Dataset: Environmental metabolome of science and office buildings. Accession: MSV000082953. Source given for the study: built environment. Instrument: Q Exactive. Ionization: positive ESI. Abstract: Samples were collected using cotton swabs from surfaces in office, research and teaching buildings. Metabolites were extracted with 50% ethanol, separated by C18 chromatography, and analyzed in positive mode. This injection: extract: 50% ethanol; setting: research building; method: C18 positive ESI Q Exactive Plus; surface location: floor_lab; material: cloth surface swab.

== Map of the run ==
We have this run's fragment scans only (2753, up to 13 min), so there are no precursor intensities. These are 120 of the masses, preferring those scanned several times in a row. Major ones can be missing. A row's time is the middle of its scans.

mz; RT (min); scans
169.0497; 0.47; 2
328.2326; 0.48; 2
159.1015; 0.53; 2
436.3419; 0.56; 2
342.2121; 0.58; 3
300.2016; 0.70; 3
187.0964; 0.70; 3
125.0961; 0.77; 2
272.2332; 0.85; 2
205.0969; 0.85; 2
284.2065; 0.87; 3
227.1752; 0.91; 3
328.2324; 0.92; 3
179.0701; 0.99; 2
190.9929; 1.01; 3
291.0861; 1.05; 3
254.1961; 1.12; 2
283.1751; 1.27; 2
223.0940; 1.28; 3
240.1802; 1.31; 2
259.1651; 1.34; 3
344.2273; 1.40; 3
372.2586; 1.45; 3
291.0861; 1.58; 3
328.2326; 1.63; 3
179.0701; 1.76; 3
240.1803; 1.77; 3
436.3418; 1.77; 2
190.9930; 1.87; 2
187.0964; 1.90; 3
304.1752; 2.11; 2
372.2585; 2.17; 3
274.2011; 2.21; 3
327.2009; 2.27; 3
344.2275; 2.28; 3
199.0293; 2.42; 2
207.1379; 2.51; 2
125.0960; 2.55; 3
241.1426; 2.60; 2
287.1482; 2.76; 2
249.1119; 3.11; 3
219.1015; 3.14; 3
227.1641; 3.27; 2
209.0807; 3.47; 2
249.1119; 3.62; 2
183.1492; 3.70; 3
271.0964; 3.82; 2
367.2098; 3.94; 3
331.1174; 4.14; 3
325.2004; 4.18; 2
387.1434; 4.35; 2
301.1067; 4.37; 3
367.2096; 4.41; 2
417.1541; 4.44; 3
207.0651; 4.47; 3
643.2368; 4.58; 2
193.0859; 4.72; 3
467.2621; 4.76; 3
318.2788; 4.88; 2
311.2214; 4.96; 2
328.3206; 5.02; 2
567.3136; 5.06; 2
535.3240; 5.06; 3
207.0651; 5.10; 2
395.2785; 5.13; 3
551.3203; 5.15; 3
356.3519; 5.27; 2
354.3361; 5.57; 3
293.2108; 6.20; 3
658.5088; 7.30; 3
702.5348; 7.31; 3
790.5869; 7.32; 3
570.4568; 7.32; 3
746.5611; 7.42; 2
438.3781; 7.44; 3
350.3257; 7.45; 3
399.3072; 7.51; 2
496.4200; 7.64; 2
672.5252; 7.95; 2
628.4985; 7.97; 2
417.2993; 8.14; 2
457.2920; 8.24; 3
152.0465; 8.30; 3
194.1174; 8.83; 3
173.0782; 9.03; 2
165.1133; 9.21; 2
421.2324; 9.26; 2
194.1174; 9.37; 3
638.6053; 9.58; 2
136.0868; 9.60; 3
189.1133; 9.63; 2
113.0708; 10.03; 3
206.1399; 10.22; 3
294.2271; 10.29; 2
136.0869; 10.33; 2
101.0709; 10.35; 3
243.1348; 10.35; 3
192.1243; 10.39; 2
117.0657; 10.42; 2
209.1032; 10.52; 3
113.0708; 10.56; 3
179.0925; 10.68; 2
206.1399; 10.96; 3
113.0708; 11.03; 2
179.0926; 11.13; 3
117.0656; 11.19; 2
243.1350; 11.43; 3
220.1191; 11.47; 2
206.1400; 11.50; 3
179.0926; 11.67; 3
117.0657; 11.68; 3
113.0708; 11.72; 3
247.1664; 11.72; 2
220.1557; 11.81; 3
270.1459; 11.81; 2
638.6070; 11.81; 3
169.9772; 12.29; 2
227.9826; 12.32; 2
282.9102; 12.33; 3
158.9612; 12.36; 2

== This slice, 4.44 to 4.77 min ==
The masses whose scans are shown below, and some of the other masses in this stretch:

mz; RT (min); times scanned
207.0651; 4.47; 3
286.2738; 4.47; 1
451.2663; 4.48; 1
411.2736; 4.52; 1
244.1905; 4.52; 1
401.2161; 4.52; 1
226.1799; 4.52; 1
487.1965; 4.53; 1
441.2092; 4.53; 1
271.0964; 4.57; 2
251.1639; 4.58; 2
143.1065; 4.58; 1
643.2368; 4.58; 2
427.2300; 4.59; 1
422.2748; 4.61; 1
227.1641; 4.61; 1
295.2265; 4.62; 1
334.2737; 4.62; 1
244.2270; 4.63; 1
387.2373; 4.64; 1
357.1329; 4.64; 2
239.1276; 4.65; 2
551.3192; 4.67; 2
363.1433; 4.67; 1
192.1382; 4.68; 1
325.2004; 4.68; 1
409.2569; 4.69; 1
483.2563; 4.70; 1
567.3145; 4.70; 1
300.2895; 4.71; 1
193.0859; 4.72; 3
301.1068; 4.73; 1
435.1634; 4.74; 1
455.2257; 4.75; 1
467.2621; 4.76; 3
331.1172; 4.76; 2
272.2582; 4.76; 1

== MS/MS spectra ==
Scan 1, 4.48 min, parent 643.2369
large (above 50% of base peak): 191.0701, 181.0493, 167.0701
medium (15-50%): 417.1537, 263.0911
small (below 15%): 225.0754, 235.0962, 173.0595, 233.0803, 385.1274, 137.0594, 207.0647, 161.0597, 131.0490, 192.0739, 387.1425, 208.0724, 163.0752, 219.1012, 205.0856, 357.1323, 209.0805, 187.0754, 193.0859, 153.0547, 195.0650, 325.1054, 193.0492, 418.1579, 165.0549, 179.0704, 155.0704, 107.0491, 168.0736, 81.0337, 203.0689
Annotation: Ion C33H39O13+, likely [M+H]+ of C33H38O13; structure open. (p = 0.88). Likely class: Furanoid lignans.
Peak assignments: 417.1537 C22H25O8+; 387.1425 C21H23O7+; 385.1274 C21H21O7+; 357.1323 C20H21O6+; 263.0911 C14H15O5+; 235.0962 C13H15O4+; 233.0803 C13H13O4+; 225.0754 C11H13O5+; 219.1012 C13H15O3+; 209.0805 C11H13O4+; 207.0647 C11H11O4+; 205.0856 C12H13O3+; 195.0650 C10H11O4+; 193.0859 C11H13O3+; 193.0492 C10H9O4+; 191.0701 C11H11O3+; 187.0754 C12H11O2+; 181.0493 C9H9O4+; 179.0704 C10H11O3+; 173.0595 C11H9O2+; 167.0701 C9H11O3+; 165.0549 C9H9O3+; 163.0752 C10H11O2+; 161.0597 C10H9O2+; 155.0704 C8H11O3+; 153.0547 C8H9O3+; 137.0594 C8H9O2+; 131.0490 C9H7O+

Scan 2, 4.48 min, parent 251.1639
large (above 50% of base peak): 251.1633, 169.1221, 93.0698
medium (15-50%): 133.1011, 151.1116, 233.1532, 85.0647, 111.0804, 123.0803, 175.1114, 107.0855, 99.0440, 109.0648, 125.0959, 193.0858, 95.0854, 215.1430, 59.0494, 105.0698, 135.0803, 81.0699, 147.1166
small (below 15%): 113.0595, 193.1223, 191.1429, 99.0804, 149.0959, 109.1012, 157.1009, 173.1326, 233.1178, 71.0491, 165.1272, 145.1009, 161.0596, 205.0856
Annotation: Ion formula C15H23O3+; adduct and structure open. (p = 1.00).
Peak assignments: 251.1633 C15H23O3+ (precursor); 233.1532 C15H21O2+ loss of H2O; 215.1430 C15H19O+ loss of 2 H2O; 193.1223 C12H17O2+ loss of C3H6O; 193.0858 C11H13O3+ loss of C4H10; 191.1429 C13H19O+ loss of C2H4O2; 175.1114 C12H15O+ loss of C3H8O2; 173.1326 C13H17+ loss of C2H6O3; 169.1221 C10H17O2+ loss of C5H6O; 165.1272 C11H17O+ loss of C4H6O2; 157.1009 C12H13+; 151.1116 C10H15O+; 149.0959 C10H13O+; 147.1166 C11H15+; 145.1009 C11H13+; 135.0803 C9H11O+; 133.1011 C10H13+; 125.0959 C8H13O+; 123.0803 C8H11O+; 113.0595 C6H9O2+; 111.0804 C7H11O+; 109.1012 C8H13+; 109.0648 C7H9O+; 107.0855 C8H11+; 105.0698 C8H9+; 99.0804 C6H11O+; 99.0440 C5H7O2+; 95.0854 C7H11+; 93.0698 C7H9+; 85.0647 C5H9O+; 81.0699 C6H9+; 71.0491 C4H7O+; 59.0494 C3H7O+

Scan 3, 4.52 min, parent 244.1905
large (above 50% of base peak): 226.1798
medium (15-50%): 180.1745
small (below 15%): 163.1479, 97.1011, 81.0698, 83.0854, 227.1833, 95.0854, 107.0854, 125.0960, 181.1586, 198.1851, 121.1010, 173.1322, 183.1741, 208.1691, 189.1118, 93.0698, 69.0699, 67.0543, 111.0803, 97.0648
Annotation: Ion C13H26NO3+, likely [M+H]+ of C13H25NO3; structure open. (p = 0.98). Likely class: Fatty Acyls.
Structure candidates for C13H25NO3 [M+H]+, most likely first: 13-amino-13-oxotridecanoic acid, NC(=O)CCCCCCCCCCCC(=O)O (in silico): 0.21; other: 0.79
Peak assignments: 226.1798 C13H24NO2+ loss of H2O; 198.1851 C12H24NO+ loss of CH2O2; 181.1586 C12H21O+ loss of CH5NO2; 180.1745 C12H22N+ loss of CH2O2 + H2O; 173.1322 C13H17+; 163.1479 C12H19+; 125.0960 C8H13O+; 121.1010 C9H13+; 107.0854 C8H11+; 97.1011 C7H13+; 95.0854 C7H11+; 83.0854 C6H11+; 81.0698 C6H9+

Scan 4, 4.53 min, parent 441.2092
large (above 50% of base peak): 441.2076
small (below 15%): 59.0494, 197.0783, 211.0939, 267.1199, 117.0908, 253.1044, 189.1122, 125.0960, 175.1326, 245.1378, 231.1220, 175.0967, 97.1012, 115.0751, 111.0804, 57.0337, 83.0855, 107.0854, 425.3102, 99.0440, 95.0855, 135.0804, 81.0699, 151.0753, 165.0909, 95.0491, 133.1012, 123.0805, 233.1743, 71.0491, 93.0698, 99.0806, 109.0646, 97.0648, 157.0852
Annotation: Ion C20H34NaO9+, likely [M+Na]+ of C20H34O9; structure open. (p = 0.96).
Peak assignments: 441.2076 C20H34NaO9+ (precursor); 267.1199 C12H20NaO5+; 253.1044 C11H18NaO5+; 245.1378 C12H21O5+; 233.1743 C12H25O4+; 231.1220 C11H19O5+; 211.0939 C9H16NaO4+; 197.0783 C8H14NaO4+; 189.1122 C9H17O4+; 175.1326 C9H19O3+; 175.0967 C8H15O4+; 165.0909 C10H13O2+; 157.0852 C8H13O3+; 151.0753 C9H11O2+; 135.0804 C9H11O+; 133.1012 C10H13+; 125.0960 C8H13O+; 123.0805 C8H11O+; 117.0908 C6H13O2+; 115.0751 C6H11O2+; 111.0804 C7H11O+; 109.0646 C7H9O+; 107.0854 C8H11+; 99.0806 C6H11O+; 99.0440 C5H7O2+; 97.1012 C7H13+; 97.0648 C6H9O+; 95.0855 C7H11+; 95.0491 C6H7O+; 93.0698 C7H9+; 83.0855 C6H11+; 81.0699 C6H9+; 71.0491 C4H7O+; 59.0494 C3H7O+; 57.0337 C3H5O+

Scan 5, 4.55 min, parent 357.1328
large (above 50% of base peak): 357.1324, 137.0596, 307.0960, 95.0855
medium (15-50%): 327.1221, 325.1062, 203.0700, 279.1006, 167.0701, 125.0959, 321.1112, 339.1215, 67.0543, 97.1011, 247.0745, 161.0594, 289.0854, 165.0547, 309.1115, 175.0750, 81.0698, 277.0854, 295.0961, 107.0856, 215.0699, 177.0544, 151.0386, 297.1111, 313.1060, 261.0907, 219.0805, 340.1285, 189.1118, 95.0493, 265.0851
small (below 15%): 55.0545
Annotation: Ion formula C20H21O6+; adduct and structure open. (p = 1.00).
Peak assignments: 357.1324 C20H21O6+ (precursor); 339.1215 C20H19O5+ loss of H2O; 327.1221 C19H19O5+ loss of CH2O; 325.1062 C19H17O5+ loss of CH4O; 321.1112 C20H17O4+ loss of 2 H2O; 313.1060 C18H17O5+ loss of C2H4O; 309.1115 C19H17O4+ loss of CH4O2; 307.0960 C19H15O4+; 297.1111 C18H17O4+ loss of C2H4O2; 295.0961 C18H15O4+ loss of C2H6O2; 289.0854 C19H13O3+; 279.1006 C18H15O3+ loss of C2H6O3; 277.0854 C18H13O3+; 265.0851 C17H13O3+ loss of C3H8O3; 261.0907 C18H13O2+; 247.0745 C17H11O2+; 219.0805 C16H11O+; 215.0699 C13H11O3+; 203.0700 C12H11O3+; 177.0544 C10H9O3+; 175.0750 C11H11O2+; 167.0701 C9H11O3+; 165.0547 C9H9O3+; 161.0594 C10H9O2+; 151.0386 C8H7O3+; 137.0596 C8H9O2+; 125.0959 C8H13O+; 107.0856 C8H11+; 97.1011 C7H13+; 95.0855 C7H11+; 95.0493 C6H7O+; 81.0698 C6H9+; 67.0543 C5H7+; 55.0545 C4H7+

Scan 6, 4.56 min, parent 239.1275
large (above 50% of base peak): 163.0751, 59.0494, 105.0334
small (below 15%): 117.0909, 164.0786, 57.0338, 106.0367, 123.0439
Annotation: Ion C13H19O4+, likely [M+H]+ of C13H18O4; structure open. (p = 0.98). Likely class: Benzene and substituted derivatives.
Structure candidates for C13H18O4 [M+H]+, most likely first: 1-(1-hydroxypropan-2-yloxy)propan-2-yl benzoate, CC(CO)OCC(C)OC(=O)c1ccccc1: 0.05; 3-(3-hydroxypropoxy)propyl benzoate, O=C(OCCCOCCCO)c1ccccc1: 0.04; 1-(2-hydroxypropoxy)propan-2-yl benzoate, CC(O)COCC(C)OC(=O)c1ccccc1: 0.03; other: 0.88
Peak assignments: 163.0751 C10H11O2+ loss of C3H8O2; 117.0909 C6H13O2+; 105.0334 C7H5O+; 59.0494 C3H7O+; 57.0338 C3H5O+

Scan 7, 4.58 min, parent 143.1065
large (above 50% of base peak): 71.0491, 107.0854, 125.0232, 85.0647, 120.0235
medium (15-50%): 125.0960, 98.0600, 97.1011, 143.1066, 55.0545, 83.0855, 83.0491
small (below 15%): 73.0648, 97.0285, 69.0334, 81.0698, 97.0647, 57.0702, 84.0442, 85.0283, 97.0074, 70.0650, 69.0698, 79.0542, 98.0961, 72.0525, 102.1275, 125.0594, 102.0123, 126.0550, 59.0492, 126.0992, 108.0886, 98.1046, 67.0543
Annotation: Ion formula C8H15O2+; adduct and structure open. (p = 1.00).
Peak assignments: 143.1066 C8H15O2+ (precursor); 125.0960 C8H13O+ loss of H2O; 107.0854 C8H11+ loss of 2 H2O; 97.1011 C7H13+ loss of CH2O2; 97.0647 C6H9O+ loss of C2H6O; 85.0647 C5H9O+ loss of C3H6O; 85.0283 C4H5O2+ loss of C4H10; 83.0855 C6H11+ loss of C2H4O2; 83.0491 C5H7O+ loss of C3H8O; 81.0698 C6H9+ loss of C2H6O2; 79.0542 C6H7+; 73.0648 C4H9O+ loss of C4H6O; 71.0491 C4H7O+ loss of C4H8O; 69.0698 C5H9+ loss of C3H6O2; 69.0334 C4H5O+ loss of C4H10O; 57.0702 C4H9+ loss of C4H6O2; 55.0545 C4H7+ loss of C4H8O2

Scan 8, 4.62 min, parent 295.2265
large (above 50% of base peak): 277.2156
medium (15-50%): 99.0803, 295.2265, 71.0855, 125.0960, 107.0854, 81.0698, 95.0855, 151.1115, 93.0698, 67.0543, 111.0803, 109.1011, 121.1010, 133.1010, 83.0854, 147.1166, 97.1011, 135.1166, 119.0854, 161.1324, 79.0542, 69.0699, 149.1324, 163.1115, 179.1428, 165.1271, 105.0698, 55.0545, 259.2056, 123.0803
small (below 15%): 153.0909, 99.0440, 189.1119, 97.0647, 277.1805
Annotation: Ion formula C18H31O3+; adduct and structure open. (p = 1.00). Likely class: Fatty Acyls.
Peak assignments: 295.2265 C18H31O3+ (precursor); 277.2156 C18H29O2+ loss of H2O; 259.2056 C18H27O+ loss of 2 H2O; 179.1428 C12H19O+; 165.1271 C11H17O+; 163.1115 C11H15O+; 161.1324 C12H17+; 153.0909 C9H13O2+; 151.1115 C10H15O+; 149.1324 C11H17+; 147.1166 C11H15+; 135.1166 C10H15+; 133.1010 C10H13+; 125.0960 C8H13O+; 123.0803 C8H11O+; 121.1010 C9H13+; 119.0854 C9H11+; 111.0803 C7H11O+; 109.1011 C8H13+; 107.0854 C8H11+; 105.0698 C8H9+; 99.0803 C6H11O+; 99.0440 C5H7O2+; 97.1011 C7H13+; 97.0647 C6H9O+; 95.0855 C7H11+; 93.0698 C7H9+; 83.0854 C6H11+; 81.0698 C6H9+; 79.0542 C6H7+; 71.0855 C5H11+; 69.0699 C5H9+; 67.0543 C5H7+; 55.0545 C4H7+

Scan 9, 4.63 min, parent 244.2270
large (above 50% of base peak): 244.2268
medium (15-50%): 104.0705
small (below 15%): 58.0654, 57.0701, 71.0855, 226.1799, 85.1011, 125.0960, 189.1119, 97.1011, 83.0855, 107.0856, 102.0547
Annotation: Ion C14H30NO2+, likely [M+H]+ of C14H29NO2; structure open. (p = 0.81). Likely class: Carboxylic acids and derivatives.
Structure candidates for C14H29NO2 [M+H]+, most likely first: carboxymethyl-decyl-dimethylazanium, CCCCCCCCCC[N+](C)(C)CC(=O)[O-]: 0.17; CCCCCCCCC(C)NC(CC)C(=O)O (in silico): 0.03; other: 0.80
Peak assignments: 244.2268 C14H30NO2+ (precursor); 125.0960 C8H13O+; 104.0705 C4H10NO2+; 97.1011 C7H13+; 85.1011 C6H13+; 71.0855 C5H11+; 58.0654 C3H8N+; 57.0701 C4H9+

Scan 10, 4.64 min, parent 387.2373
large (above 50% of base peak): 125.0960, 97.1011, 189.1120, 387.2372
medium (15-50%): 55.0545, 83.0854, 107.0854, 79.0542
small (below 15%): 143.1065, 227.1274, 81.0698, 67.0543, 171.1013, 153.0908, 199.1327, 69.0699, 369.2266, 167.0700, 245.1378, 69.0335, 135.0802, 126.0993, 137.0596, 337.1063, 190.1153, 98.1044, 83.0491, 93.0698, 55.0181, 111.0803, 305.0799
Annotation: Ion formula C20H35O7+; adduct and structure open. (p = 1.00).
Peak assignments: 387.2372 C20H35O7+ (precursor); 369.2266 C20H33O6+ loss of H2O; 245.1378 C12H21O5+; 227.1274 C12H19O4+; 199.1327 C11H19O3+; 189.1120 C9H17O4+; 171.1013 C9H15O3+; 167.0700 C9H11O3+; 153.0908 C9H13O2+; 143.1065 C8H15O2+; 137.0596 C8H9O2+; 135.0802 C9H11O+; 125.0960 C8H13O+; 107.0854 C8H11+; 97.1011 C7H13+; 83.0854 C6H11+; 81.0698 C6H9+; 79.0542 C6H7+; 69.0699 C5H9+; 69.0335 C4H5O+; 67.0543 C5H7+; 55.0545 C4H7+

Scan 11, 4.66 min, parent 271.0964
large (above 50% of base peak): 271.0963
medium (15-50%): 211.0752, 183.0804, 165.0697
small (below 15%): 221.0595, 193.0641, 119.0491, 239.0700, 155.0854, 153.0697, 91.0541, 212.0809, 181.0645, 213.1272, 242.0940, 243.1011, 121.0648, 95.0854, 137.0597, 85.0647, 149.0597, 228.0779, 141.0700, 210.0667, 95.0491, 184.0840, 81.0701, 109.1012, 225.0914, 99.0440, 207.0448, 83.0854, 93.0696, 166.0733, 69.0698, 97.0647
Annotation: Ion formula C16H15O4+; adduct and structure open. (p = 1.00). Likely class: Stilbenes.
Peak assignments: 271.0963 C16H15O4+ (precursor); 243.1011 C15H15O3+ loss of CO; 242.0940 C15H14O3+•; 239.0700 C15H11O3+ loss of CH4O; 225.0914 C15H13O2+ loss of CH2O2; 221.0595 C15H9O2+; 211.0752 C14H11O2+ loss of C2H4O2; 193.0641 C14H9O+ loss of C2H6O3; 183.0804 C13H11O+ loss of C3H4O3; 181.0645 C13H9O+ loss of C3H6O3; 165.0697 C13H9+; 155.0854 C12H11+; 153.0697 C12H9+; 149.0597 C9H9O2+; 141.0700 C11H9+; 137.0597 C8H9O2+; 121.0648 C8H9O+; 119.0491 C8H7O+; 99.0440 C5H7O2+; 97.0647 C6H9O+; 95.0491 C6H7O+; 93.0696 C7H9+; 91.0541 C7H7+; 85.0647 C5H9O+; 81.0701 C6H9+; 69.0698 C5H9+

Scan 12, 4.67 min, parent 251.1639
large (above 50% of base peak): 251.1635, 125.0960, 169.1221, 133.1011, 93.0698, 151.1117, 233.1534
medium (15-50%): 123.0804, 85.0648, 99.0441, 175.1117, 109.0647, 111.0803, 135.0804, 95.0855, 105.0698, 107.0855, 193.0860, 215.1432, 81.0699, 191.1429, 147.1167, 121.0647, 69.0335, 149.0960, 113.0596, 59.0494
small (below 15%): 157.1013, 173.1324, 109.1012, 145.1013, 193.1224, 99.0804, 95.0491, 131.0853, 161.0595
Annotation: Ion formula C15H23O3+; adduct and structure open. (p = 1.00).
Peak assignments: 251.1635 C15H23O3+ (precursor); 233.1534 C15H21O2+ loss of H2O; 215.1432 C15H19O+ loss of 2 H2O; 193.1224 C12H17O2+ loss of C3H6O; 193.0860 C11H13O3+ loss of C4H10; 191.1429 C13H19O+ loss of C2H4O2; 175.1117 C12H15O+ loss of C3H8O2; 173.1324 C13H17+ loss of C2H6O3; 169.1221 C10H17O2+ loss of C5H6O; 157.1013 C12H13+; 151.1117 C10H15O+; 149.0960 C10H13O+; 147.1167 C11H15+; 145.1013 C11H13+; 135.0804 C9H11O+; 133.1011 C10H13+; 131.0853 C10H11+; 125.0960 C8H13O+; 123.0804 C8H11O+; 121.0647 C8H9O+; 113.0596 C6H9O2+; 111.0803 C7H11O+; 109.1012 C8H13+; 109.0647 C7H9O+; 107.0855 C8H11+; 105.0698 C8H9+; 99.0804 C6H11O+; 99.0441 C5H7O2+; 95.0855 C7H11+; 95.0491 C6H7O+; 93.0698 C7H9+; 85.0648 C5H9O+; 81.0699 C6H9+; 69.0335 C4H5O+; 59.0494 C3H7O+

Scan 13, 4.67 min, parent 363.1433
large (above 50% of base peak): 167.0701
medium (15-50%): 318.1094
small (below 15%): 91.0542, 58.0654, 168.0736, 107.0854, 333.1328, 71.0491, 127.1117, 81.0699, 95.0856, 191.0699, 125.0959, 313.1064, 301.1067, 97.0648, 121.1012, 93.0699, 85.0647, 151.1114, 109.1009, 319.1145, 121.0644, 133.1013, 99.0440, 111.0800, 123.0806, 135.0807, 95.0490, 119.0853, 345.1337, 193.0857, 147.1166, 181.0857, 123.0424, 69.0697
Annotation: Ion formula C19H23O7+; adduct and structure open. (p = 1.00).
Peak assignments: 333.1328 C18H21O6+ loss of CH2O; 318.1094 C17H18O6+•; 167.0701 C9H11O3+; 107.0854 C8H11+; 91.0542 C7H7+

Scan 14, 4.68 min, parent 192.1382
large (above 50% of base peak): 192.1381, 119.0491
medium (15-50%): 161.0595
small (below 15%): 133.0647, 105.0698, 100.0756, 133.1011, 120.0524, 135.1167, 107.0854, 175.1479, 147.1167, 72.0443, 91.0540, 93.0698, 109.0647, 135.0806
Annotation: Ion formula C12H18NO+; adduct and structure open. (p = 1.00).
Peak assignments: 192.1381 C12H18NO+ (precursor); 133.1011 C10H13+ loss of C2H5NO; 133.0647 C9H9O+ loss of C3H9N; 119.0491 C8H7O+ loss of C4H11N; 105.0698 C8H9+ loss of C4H9NO; 100.0756 C5H10NO+ loss of C7H8

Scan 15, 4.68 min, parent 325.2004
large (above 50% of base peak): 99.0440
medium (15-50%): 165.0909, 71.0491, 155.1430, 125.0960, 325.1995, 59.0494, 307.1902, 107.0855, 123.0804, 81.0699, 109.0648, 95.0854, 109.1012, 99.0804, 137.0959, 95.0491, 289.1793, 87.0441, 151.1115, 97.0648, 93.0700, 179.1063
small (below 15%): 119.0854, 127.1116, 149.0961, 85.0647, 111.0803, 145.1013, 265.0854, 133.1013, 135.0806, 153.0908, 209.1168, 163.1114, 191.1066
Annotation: Ion formula C18H29O5+; adduct and structure open. (p = 1.00).
Peak assignments: 325.1995 C18H29O5+ (precursor); 307.1902 C18H27O4+ loss of H2O; 289.1793 C18H25O3+ loss of 2 H2O; 209.1168 C12H17O3+; 191.1066 C12H15O2+; 179.1063 C11H15O2+; 165.0909 C10H13O2+; 163.1114 C11H15O+; 155.1430 C10H19O+; 153.0908 C9H13O2+; 151.1115 C10H15O+; 149.0961 C10H13O+; 145.1013 C11H13+; 137.0959 C9H13O+; 135.0806 C9H11O+; 133.1013 C10H13+; 127.1116 C8H15O+; 125.0960 C8H13O+; 123.0804 C8H11O+; 119.0854 C9H11+; 111.0803 C7H11O+; 109.1012 C8H13+; 109.0648 C7H9O+; 107.0855 C8H11+; 99.0804 C6H11O+; 99.0440 C5H7O2+; 97.0648 C6H9O+; 95.0854 C7H11+; 95.0491 C6H7O+; 93.0700 C7H9+; 87.0441 C4H7O2+; 85.0647 C5H9O+; 81.0699 C6H9+; 71.0491 C4H7O+; 59.0494 C3H7O+

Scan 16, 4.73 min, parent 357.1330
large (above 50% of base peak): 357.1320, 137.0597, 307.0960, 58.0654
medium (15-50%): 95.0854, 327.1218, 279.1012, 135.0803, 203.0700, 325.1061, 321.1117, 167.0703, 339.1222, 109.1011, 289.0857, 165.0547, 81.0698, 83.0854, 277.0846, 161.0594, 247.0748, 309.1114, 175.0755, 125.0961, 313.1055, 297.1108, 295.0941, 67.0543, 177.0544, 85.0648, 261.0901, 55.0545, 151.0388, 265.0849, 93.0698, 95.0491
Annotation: Ion formula C20H21O6+; adduct and structure open. (p = 1.00).
Structure candidates for C20H20O6 [M+H]+, most likely first: Balanophonin, COc1cc(C2Oc3c(OC)cc(C=CC=O)cc3C2CO)ccc1O: 0.10; other: 0.90
Peak assignments: 357.1320 C20H21O6+ (precursor); 339.1222 C20H19O5+ loss of H2O; 327.1218 C19H19O5+ loss of CH2O; 325.1061 C19H17O5+ loss of CH4O; 321.1117 C20H17O4+ loss of 2 H2O; 309.1114 C19H17O4+ loss of CH4O2; 307.0960 C19H15O4+; 297.1108 C18H17O4+ loss of C2H4O2; 289.0857 C19H13O3+; 279.1012 C18H15O3+ loss of C2H6O3; 277.0846 C18H13O3+; 265.0849 C17H13O3+ loss of C3H8O3; 261.0901 C18H13O2+; 247.0748 C17H11O2+; 203.0700 C12H11O3+; 177.0544 C10H9O3+; 175.0755 C11H11O2+; 167.0703 C9H11O3+; 165.0547 C9H9O3+; 161.0594 C10H9O2+; 151.0388 C8H7O3+; 137.0597 C8H9O2+; 135.0803 C9H11O+; 125.0961 C8H13O+; 109.1011 C8H13+; 95.0854 C7H11+; 95.0491 C6H7O+; 93.0698 C7H9+; 85.0648 C5H9O+; 83.0854 C6H11+; 81.0698 C6H9+; 67.0543 C5H7+; 55.0545 C4H7+

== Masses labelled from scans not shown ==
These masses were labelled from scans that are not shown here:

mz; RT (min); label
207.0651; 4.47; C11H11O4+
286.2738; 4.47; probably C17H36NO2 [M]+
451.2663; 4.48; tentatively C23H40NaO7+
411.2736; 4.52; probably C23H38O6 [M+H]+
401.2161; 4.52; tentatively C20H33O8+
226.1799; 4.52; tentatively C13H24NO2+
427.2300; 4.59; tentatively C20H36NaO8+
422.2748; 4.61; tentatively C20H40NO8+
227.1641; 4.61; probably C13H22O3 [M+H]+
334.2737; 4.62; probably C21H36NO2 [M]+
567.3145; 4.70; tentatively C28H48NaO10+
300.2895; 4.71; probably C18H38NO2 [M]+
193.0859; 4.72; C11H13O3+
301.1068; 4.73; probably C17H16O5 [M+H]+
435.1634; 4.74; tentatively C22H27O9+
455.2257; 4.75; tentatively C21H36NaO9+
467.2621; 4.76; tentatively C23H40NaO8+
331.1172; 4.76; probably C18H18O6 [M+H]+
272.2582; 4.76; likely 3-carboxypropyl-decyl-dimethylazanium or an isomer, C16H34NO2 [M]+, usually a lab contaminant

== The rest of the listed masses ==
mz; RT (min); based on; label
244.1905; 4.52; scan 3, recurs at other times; probably C13H25NO3 [M+H]+ (perhaps background, or a peak's tail)
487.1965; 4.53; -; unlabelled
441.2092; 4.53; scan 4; probably C20H34O9 [M+Na]+
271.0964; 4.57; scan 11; C16H15O4+
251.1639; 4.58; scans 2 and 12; C15H23O3+
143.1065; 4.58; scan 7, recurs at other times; C8H15O2+ (perhaps background, or a peak's tail)
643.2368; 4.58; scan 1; probably C33H38O13 [M+H]+
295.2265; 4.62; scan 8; C18H31O3+
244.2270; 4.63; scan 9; probably C14H29NO2 [M+H]+
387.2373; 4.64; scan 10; C20H35O7+
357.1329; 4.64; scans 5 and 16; C20H21O6+
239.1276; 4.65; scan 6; probably C13H18O4 [M+H]+
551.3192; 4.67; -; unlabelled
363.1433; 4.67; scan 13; C19H23O7+
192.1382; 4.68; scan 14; C12H18NO+
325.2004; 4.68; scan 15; C18H29O5+
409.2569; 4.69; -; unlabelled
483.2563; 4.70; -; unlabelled